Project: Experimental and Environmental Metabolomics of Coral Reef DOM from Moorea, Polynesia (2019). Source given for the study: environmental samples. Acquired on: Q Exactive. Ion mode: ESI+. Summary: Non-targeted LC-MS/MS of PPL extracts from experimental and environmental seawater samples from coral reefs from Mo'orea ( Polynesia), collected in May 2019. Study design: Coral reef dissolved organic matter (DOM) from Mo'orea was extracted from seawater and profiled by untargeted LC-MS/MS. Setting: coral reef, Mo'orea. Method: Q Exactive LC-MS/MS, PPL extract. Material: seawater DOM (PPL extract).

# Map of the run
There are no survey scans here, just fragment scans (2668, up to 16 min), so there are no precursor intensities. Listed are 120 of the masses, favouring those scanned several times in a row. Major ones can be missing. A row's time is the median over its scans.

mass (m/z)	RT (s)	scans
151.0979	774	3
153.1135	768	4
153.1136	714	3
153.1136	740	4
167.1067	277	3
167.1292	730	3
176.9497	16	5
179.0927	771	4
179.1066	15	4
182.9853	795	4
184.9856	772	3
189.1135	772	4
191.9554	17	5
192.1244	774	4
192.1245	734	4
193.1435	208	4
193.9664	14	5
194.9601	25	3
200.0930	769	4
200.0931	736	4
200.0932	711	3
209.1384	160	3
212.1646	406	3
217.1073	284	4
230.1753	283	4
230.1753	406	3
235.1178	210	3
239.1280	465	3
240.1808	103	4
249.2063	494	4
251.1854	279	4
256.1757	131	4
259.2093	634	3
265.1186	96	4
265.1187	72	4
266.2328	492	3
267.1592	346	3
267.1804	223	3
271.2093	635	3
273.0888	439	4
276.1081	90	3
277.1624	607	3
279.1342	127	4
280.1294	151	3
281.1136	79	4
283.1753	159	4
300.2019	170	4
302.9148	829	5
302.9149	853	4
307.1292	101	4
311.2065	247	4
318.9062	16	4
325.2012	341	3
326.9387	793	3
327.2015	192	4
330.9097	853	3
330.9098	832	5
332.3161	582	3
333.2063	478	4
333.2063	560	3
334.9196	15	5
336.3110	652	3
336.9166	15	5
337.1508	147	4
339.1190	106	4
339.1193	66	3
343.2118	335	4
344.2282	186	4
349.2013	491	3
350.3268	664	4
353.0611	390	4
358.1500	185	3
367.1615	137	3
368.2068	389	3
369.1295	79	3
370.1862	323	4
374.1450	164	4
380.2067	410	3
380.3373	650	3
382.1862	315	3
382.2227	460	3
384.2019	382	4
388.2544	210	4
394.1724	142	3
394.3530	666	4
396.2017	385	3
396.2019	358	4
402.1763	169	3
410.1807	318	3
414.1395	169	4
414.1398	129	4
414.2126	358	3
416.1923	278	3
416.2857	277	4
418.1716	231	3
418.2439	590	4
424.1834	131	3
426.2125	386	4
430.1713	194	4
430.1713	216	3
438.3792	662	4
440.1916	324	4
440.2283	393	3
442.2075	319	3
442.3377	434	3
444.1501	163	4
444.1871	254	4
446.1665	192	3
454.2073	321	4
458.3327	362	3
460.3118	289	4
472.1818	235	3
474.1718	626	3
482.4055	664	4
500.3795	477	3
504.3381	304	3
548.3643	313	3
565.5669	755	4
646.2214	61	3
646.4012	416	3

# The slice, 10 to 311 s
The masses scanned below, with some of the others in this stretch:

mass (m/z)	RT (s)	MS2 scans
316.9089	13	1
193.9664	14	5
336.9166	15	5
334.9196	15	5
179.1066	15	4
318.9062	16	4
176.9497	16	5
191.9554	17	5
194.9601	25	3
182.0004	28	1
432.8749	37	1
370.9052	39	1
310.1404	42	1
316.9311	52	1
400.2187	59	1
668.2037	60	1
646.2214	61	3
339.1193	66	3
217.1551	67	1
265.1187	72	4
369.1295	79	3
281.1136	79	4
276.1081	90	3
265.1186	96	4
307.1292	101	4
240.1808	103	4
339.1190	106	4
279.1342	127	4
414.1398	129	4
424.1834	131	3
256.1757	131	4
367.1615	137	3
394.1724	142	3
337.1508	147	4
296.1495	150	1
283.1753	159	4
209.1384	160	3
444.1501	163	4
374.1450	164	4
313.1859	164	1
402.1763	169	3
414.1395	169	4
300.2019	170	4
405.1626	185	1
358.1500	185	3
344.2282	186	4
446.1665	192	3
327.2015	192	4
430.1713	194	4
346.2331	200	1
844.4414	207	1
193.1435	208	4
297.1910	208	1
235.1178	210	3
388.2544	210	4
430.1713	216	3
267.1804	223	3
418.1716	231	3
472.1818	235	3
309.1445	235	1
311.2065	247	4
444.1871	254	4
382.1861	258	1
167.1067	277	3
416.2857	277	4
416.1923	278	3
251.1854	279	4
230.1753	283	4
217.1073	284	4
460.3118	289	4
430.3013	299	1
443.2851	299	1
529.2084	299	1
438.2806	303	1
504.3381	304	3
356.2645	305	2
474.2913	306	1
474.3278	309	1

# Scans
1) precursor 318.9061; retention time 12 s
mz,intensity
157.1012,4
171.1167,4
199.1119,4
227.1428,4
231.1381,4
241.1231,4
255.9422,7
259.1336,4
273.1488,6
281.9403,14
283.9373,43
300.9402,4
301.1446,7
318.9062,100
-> Ion formula probably C13H5Cl4O+. What was isolated is the M+2 isotope of that ion.

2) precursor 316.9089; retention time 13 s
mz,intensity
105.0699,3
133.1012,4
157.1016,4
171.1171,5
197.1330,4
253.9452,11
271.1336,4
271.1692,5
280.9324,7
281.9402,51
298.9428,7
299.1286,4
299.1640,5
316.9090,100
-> Ion formula probably C13H5Cl4O+.
Fragment ions:
m/z 316.9090 C13H5Cl4O+ precursor
m/z 281.9402 C13H5Cl3O+•
m/z 280.9324 C13H4Cl3O+ loss of HCl
m/z 253.9452 C12H5Cl3+•

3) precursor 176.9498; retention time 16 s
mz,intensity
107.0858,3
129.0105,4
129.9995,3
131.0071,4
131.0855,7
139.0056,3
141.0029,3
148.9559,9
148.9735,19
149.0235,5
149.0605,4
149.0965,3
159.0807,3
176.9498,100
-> Precursor loses CO to 148.9559. Formula: undetermined. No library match.

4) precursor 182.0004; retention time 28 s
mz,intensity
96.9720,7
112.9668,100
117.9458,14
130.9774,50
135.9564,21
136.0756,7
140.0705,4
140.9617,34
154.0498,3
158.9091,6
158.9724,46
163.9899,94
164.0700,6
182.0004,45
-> Ion formula probably C8H5ClNO2+.
Fragment ions:
m/z 182.0004 C8H5ClNO2+ precursor
m/z 130.9774 C4H2ClNO2+•
m/z 112.9668 C4ClNO+•

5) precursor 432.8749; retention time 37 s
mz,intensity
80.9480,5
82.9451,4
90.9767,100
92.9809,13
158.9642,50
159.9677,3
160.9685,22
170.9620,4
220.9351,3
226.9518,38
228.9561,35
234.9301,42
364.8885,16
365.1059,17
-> Reads as inorganic or metal-containing ion.

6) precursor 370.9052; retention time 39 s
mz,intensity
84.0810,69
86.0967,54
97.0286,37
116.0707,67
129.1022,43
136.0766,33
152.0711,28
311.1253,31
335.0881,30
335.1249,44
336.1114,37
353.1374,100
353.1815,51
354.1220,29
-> By mass alone: 152.0711 C8H10NO2+, 129.1022 C6H13N2O+, 116.0707 C5H10NO2+, 97.0286 C5H5O2+, 86.0967 C5H12N+, 84.0810 C5H10N+. Formula: undetermined. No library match.

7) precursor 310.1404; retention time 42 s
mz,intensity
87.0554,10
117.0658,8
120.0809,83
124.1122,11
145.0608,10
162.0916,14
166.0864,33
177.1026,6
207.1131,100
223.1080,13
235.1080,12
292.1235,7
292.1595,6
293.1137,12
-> Likely Ser-Phe-Gly, NC(CO)C(=O)NC(Cc1ccccc1)C(=O)NCC(=O)O or a close isomer (C14H19N3O5, [M+H]+). Likely class: Polypeptides.
Fragment ions:
m/z 293.1137 C14H17N2O5+ loss of NH3
m/z 235.1080 C12H15N2O3+ loss of C2H5NO2
m/z 223.1080 C11H15N2O3+ loss of C3H5NO2
m/z 207.1131 C11H15N2O2+
m/z 177.1026 C10H13N2O+
m/z 166.0864 C9H12NO2+
m/z 162.0916 C10H12NO+
m/z 145.0608 C5H9N2O3+
m/z 124.1122 C8H14N+
m/z 120.0809 C8H10N+
m/z 117.0658 C4H9N2O2+
m/z 87.0554 C3H7N2O+

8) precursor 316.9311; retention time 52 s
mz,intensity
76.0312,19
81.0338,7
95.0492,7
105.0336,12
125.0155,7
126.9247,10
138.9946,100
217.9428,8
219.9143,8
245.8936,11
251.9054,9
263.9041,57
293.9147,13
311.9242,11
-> By mass alone: 95.0492 C6H7O+, 81.0338 C5H5O+. Formula: undetermined. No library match.

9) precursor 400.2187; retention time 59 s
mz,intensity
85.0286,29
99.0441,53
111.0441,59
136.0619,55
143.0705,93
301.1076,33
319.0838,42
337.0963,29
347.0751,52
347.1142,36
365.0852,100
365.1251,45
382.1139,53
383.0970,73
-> By mass alone: 143.0705 C7H11O3+, 136.0619 C5H6N5+, 111.0441 C6H7O2+, 99.0441 C5H7O2+, 85.0286 C4H5O2+. Formula: undetermined. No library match.

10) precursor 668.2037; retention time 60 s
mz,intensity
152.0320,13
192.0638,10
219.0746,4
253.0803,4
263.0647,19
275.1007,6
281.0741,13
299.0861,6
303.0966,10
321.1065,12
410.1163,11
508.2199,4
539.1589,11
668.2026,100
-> C25H35N5NaO15+; most likely C25H35N5O15 as [M+Na]+. No structure assigned. Likely class: Carboxylic acids and derivatives. Another ion of the same compound would help confirm this.
Fragment ions:
m/z 668.2026 C25H35N5NaO15+ precursor
m/z 539.1589 C20H28N4NaO12+
m/z 321.1065 C13H18N2NaO6+
m/z 275.1007 C12H16N2NaO4+
m/z 263.0647 C10H12N2NaO5+
m/z 253.0803 C9H14N2NaO5+
m/z 219.0746 C9H12N2NaO3+
m/z 192.0638 C8H11NNaO3+
m/z 152.0320 C5H7NNaO3+

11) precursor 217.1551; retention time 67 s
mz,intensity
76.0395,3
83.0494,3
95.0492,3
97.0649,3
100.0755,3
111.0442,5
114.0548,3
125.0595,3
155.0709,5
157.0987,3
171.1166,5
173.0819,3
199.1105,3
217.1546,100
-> C10H21N2O3+; most likely C10H20N2O3 as [M+H]+. No structure assigned. A better scan would help confirm this.
Candidates for C10H20N2O3 [M+H]+, with the chance of each:
4-(6-aminohexylamino)-4-oxobutanoic acid, NCCCCCCNC(=O)CCC(=O)O (in silico) (0.14)
not listed (0.86)
Fragment ions:
m/z 217.1546 C10H21N2O3+ precursor
m/z 125.0595 C7H9O2+
m/z 114.0548 C5H8NO2+
m/z 111.0442 C6H7O2+
m/z 100.0755 C5H10NO+
m/z 97.0649 C6H9O+
m/z 95.0492 C6H7O+
m/z 83.0494 C5H7O+
m/z 76.0395 C2H6NO2+

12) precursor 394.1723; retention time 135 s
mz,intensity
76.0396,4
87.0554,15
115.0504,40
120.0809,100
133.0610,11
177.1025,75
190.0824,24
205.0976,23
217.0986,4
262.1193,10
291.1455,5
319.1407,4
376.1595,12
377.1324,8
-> Tentatively NCC(=O)NC(Cc1ccccc1)C(=O)NCC(=O)NCC(=O)NCC(=O)O or a related isomer (C17H23N5O6, [M+H]+).
Candidates for C17H23N5O6 [M+H]+, with the chance of each:
NCC(=O)NC(Cc1ccccc1)C(=O)NCC(=O)NCC(=O)NCC(=O)O (0.34)
not listed (0.66)
Fragment ions:
m/z 319.1407 C15H19N4O4+ loss of C2H5NO2
m/z 291.1455 C14H19N4O3+
m/z 262.1193 C13H16N3O3+
m/z 205.0976 C11H13N2O2+
m/z 190.0824 C6H12N3O4+
m/z 177.1025 C10H13N2O+
m/z 133.0610 C4H9N2O3+
m/z 120.0809 C8H10N+
m/z 115.0504 C4H7N2O2+
m/z 87.0554 C3H7N2O+
m/z 76.0396 C2H6NO2+

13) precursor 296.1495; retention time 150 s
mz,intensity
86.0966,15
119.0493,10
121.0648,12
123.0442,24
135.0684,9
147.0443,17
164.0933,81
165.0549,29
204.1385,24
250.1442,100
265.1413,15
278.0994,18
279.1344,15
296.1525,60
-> Precursor loses CH2O2 to 250.1442. By mass alone: 164.0933 C7H10N5+, 123.0442 C7H7O2+, 121.0648 C8H9O+, 86.0966 C5H12N+. Formula: undetermined. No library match.

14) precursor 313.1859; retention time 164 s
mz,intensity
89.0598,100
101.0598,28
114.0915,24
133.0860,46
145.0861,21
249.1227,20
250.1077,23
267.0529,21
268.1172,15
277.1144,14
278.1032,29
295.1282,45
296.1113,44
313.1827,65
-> By mass alone: 133.0860 C6H13O3+, 114.0915 C6H12NO+, 101.0598 C5H9O2+, 89.0598 C4H9O2+. Formula: undetermined. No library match.

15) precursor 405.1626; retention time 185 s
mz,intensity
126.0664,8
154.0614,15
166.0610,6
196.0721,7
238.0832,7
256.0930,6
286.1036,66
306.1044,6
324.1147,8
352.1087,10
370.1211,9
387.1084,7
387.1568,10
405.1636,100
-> By mass alone: 154.0614 C6H8N3O2+, 126.0664 C5H8N3O+. Formula: undetermined. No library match.

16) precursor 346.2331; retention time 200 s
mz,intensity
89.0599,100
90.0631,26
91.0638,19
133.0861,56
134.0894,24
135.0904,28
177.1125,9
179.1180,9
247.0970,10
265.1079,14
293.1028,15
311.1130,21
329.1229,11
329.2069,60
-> Precursor loses NH3 to 329.2069. Formula candidates: C16H32N3O5+ 0.73. The first would be C16H31N3O5 as [M+H]+. Assuming C16H32N3O5+: fragments: 329.2069 C16H29N2O5+, 179.1180 C10H15N2O+, 177.1125 C8H17O4+, 133.0861 C6H13O3+, 89.0599 C4H9O2+. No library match.

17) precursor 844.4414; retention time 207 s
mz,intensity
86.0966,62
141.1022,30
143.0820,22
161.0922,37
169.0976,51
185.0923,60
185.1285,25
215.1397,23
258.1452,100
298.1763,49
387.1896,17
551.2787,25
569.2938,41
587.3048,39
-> By mass alone: 169.0976 C8H13N2O2+, 161.0922 C6H13N2O3+, 143.0820 C6H11N2O2+, 141.1022 C7H13N2O+, 86.0966 C5H12N+. Formula: undetermined. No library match.

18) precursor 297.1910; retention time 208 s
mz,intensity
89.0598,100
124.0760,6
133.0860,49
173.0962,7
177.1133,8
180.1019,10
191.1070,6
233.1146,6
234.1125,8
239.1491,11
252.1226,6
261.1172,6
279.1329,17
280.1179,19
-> C13H29O7+; most likely C13H28O7 as [M+H]+. No structure assigned. A better scan would help confirm this.
Fragment ions:
m/z 239.1491 C10H23O6+ loss of C3H6O
m/z 177.1133 C8H17O4+
m/z 133.0860 C6H13O3+
m/z 89.0598 C4H9O2+

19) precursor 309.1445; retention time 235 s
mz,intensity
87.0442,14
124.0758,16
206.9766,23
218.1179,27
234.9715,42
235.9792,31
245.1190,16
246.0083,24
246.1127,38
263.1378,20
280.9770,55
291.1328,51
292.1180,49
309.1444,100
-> Ion formula probably C15H21N2O5+.
Fragment ions:
m/z 309.1444 C15H21N2O5+ precursor
m/z 292.1180 C15H18NO5+ loss of NH3
m/z 246.1127 C14H16NO3+ loss of CH5NO2
m/z 218.1179 C13H16NO2+ loss of C2H5NO3
m/z 124.0758 C7H10NO+
m/z 87.0442 C4H7O2+

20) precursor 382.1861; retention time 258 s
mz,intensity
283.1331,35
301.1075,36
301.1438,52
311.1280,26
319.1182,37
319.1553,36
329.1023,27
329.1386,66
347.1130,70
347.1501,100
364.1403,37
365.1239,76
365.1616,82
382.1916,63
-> Precursor loses H2O + NH3 to 347.1501. Formula: undetermined. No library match.

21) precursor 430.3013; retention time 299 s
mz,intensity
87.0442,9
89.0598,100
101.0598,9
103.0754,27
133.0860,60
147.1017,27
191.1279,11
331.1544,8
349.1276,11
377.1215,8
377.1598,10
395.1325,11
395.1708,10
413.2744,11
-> C19H44NO9+; most likely C19H40O9 as [M+NH4]+. No structure assigned. Likely class: Organooxygen compounds.
Fragment ions:
m/z 413.2744 C19H41O9+ loss of NH3
m/z 191.1279 C9H19O4+
m/z 147.1017 C7H15O3+
m/z 133.0860 C6H13O3+
m/z 103.0754 C5H11O2+
m/z 101.0598 C5H9O2+
m/z 89.0598 C4H9O2+
m/z 87.0442 C4H7O2+

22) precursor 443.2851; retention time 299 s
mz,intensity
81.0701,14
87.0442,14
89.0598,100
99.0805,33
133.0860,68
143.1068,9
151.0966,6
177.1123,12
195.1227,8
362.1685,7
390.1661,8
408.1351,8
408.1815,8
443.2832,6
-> C20H43O10+; most likely C20H42O10 as [M+H]+. No structure assigned. Likely class: Organooxygen compounds.
Candidates for C20H42O10 [M+H]+, with the chance of each:
CCC(CO)(COCCOCCOCCO)COCCOCCOCCOCCO (in silico) (0.08)
CCC(COCCOCCO)(COCCOCCO)COCCOCCOCCO (0.07)
CCC(O)COCCOCCOCCOCCOCCOCCOCCOCCO (0.04)
OCCOCCOCCOCCOCCCCC(O)COCCOCCOCCO (in silico) (0.03)
not listed (0.78)
Fragment ions:
m/z 443.2832 C20H43O10+ precursor
m/z 195.1227 C8H19O5+
m/z 177.1123 C8H17O4+
m/z 151.0966 C6H15O4+
m/z 143.1068 C8H15O2+
m/z 133.0860 C6H13O3+
m/z 99.0805 C6H11O+
m/z 89.0598 C4H9O2+
m/z 87.0442 C4H7O2+
m/z 81.0701 C6H9+

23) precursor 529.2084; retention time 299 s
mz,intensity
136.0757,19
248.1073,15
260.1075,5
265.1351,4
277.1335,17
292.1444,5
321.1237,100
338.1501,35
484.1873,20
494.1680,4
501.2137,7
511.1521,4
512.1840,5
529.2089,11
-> C29H29N4O6+; most likely C29H28N4O6 as [M+H]+. No structure assigned. Likely class: Carboxylic acids and derivatives.
Candidates for C29H28N4O6 [M+H]+, with the chance of each:
NC1Cc2ccc(O)c(c2)-c2ccc3[nH]cc(c3c2)CC(C(=O)O)NC(=O)C(Cc2ccc(O)cc2)NC1=O (in silico) (0.07)
NC1Cc2ccc(O)c(c2)-n2cc(c3ccccc32)CC(C(=O)O)NC(=O)C(Cc2ccc(O)cc2)NC1=O (0.05)
not listed (0.88)
Fragment ions:
m/z 529.2089 C29H29N4O6+ precursor
m/z 512.1840 C29H26N3O6+ loss of NH3
m/z 501.2137 C28H29N4O5+ loss of CO
m/z 484.1873 C28H26N3O5+ loss of CH3NO
m/z 338.1501 C19H20N3O3+
m/z 321.1237 C19H17N2O3+
m/z 292.1444 C18H18N3O+
m/z 277.1335 C18H17N2O+
m/z 260.1075 C18H14NO+
m/z 248.1073 C17H14NO+
m/z 136.0757 C8H10NO+

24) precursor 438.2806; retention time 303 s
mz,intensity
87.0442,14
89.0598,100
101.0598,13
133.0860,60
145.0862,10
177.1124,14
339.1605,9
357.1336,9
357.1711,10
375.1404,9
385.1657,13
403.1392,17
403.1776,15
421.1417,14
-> By mass alone: 145.0862 C7H13O3+, 133.0860 C6H13O3+, 101.0598 C5H9O2+, 89.0598 C4H9O2+, 87.0442 C4H7O2+. Formula: undetermined. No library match.

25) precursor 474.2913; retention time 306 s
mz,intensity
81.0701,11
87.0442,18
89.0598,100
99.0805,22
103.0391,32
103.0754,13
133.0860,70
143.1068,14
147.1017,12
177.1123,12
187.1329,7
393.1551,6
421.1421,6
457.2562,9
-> C20H44NO11+; most likely C20H40O11 as [M+NH4]+. No structure assigned.
Fragment ions:
m/z 187.1329 C10H19O3+
m/z 177.1123 C8H17O4+
m/z 147.1017 C7H15O3+
m/z 143.1068 C8H15O2+
m/z 133.0860 C6H13O3+
m/z 103.0754 C5H11O2+
m/z 103.0391 C4H7O3+
m/z 99.0805 C6H11O+
m/z 89.0598 C4H9O2+
m/z 87.0442 C4H7O2+
m/z 81.0701 C6H9+

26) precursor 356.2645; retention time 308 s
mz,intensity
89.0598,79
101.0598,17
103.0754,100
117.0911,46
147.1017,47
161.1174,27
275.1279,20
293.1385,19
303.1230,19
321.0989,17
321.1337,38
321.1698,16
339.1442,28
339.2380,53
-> C16H38NO7+; most likely C16H34O7 as [M+NH4]+. No structure assigned. Likely class: Organooxygen compounds.
Fragment ions:
m/z 339.2380 C16H35O7+ loss of NH3
m/z 161.1174 C8H17O3+
m/z 147.1017 C7H15O3+
m/z 117.0911 C6H13O2+
m/z 103.0754 C5H11O2+
m/z 101.0598 C5H9O2+
m/z 89.0598 C4H9O2+

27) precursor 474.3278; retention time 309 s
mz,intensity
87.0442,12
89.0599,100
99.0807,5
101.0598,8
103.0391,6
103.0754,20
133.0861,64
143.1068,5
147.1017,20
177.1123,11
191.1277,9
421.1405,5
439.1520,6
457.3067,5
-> C21H48NO10+; most likely C21H44O10 as [M+NH4]+. No structure assigned. Likely class: Organooxygen compounds.
Fragment ions:
m/z 191.1277 C9H19O4+
m/z 177.1123 C8H17O4+
m/z 147.1017 C7H15O3+
m/z 143.1068 C8H15O2+
m/z 133.0861 C6H13O3+
m/z 103.0754 C5H11O2+
m/z 103.0391 C4H7O3+
m/z 101.0598 C5H9O2+
m/z 99.0807 C6H11O+
m/z 89.0599 C4H9O2+
m/z 87.0442 C4H7O2+

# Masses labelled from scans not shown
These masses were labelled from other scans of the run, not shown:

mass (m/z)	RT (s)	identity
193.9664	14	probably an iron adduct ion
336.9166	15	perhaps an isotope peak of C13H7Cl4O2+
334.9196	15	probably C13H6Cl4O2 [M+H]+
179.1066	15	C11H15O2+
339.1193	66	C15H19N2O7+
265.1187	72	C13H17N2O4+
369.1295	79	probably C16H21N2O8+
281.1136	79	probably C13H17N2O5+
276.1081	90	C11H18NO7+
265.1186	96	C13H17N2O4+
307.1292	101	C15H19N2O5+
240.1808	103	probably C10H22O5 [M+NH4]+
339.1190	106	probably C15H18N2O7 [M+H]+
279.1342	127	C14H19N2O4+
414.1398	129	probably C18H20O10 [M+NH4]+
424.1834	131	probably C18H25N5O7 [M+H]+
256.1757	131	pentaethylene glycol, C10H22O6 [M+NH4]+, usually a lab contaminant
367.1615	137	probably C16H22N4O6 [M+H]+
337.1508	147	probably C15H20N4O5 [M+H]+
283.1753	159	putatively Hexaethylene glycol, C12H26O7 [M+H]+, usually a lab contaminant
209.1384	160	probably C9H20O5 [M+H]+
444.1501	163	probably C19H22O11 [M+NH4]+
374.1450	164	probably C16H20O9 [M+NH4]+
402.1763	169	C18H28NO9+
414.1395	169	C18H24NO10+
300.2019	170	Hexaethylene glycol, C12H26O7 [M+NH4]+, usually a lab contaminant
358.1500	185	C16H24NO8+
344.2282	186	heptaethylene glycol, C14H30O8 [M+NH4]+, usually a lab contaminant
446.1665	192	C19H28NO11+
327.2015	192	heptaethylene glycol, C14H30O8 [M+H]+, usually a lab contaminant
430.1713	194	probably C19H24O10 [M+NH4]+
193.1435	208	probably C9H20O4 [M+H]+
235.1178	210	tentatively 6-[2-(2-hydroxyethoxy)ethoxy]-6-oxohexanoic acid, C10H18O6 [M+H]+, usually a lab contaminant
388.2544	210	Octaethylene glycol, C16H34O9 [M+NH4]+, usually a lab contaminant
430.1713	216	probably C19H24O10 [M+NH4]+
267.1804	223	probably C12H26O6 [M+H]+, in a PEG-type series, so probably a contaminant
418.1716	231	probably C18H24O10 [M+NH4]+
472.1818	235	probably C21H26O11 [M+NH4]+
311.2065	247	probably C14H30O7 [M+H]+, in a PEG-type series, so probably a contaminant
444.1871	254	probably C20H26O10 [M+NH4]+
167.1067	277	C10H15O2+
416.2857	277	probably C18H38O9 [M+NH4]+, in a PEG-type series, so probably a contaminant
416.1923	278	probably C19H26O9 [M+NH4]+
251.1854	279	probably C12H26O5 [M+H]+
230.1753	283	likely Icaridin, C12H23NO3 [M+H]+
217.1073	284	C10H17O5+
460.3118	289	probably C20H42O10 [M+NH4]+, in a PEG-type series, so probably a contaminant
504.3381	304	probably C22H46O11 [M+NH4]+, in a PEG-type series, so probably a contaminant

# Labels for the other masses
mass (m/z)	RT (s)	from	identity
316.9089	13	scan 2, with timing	probably [M+H-H2O]+ of the molecule that gives 334.9196 (C13H6Cl4O2)
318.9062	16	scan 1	perhaps an isotope peak of C13H5Cl4O+
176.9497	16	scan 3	not assigned
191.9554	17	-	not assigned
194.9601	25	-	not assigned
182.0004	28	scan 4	tentatively C8H5ClNO2+
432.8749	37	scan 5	probably an inorganic or metal-containing ion
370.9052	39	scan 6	not assigned
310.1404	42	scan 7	likely Ser-Phe-Gly or an isomer, C14H19N3O5 [M+H]+
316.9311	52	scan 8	not assigned
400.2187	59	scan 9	not assigned
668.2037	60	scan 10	probably C25H35N5O15 [M+Na]+
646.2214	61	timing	probably [M+H]+ of the molecule that gives 668.2037 (C25H35N5O15)
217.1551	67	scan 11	probably C10H20N2O3 [M+H]+
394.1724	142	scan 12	tentatively NCC(=O)NC(Cc1ccccc1)C(=O)NCC(=O)NCC(=O)NCC(=O)O or an isomer, C17H23N5O6 [M+H]+
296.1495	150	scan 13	not assigned
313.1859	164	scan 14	not assigned
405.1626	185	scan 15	not assigned
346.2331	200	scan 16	not assigned
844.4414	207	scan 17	not assigned
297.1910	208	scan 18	probably C13H28O7 [M+H]+
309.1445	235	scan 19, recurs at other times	tentatively C15H21N2O5+ (perhaps background, or a peak's tail)
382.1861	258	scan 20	not assigned
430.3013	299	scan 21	probably C19H40O9 [M+NH4]+, in a PEG-type series, so probably a contaminant
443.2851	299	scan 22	probably C20H42O10 [M+H]+, in a PEG-type series, so probably a contaminant
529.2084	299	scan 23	probably C29H28N4O6 [M+H]+
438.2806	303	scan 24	not assigned
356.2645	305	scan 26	probably C16H34O7 [M+NH4]+
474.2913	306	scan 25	probably C20H40O11 [M+NH4]+
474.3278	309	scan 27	probably C21H44O10 [M+NH4]+, in a PEG-type series, so probably a contaminant

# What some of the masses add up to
- At 15 s, 2 masses probably come from one molecule, C13H6Cl4O2: 334.9196 [M+H]+ and 316.9089 [M+H-H2O]+.
- At 60 s, 2 masses probably come from one molecule, C25H35N5O15: 668.2037 [M+Na]+ and 646.2214 [M+H]+.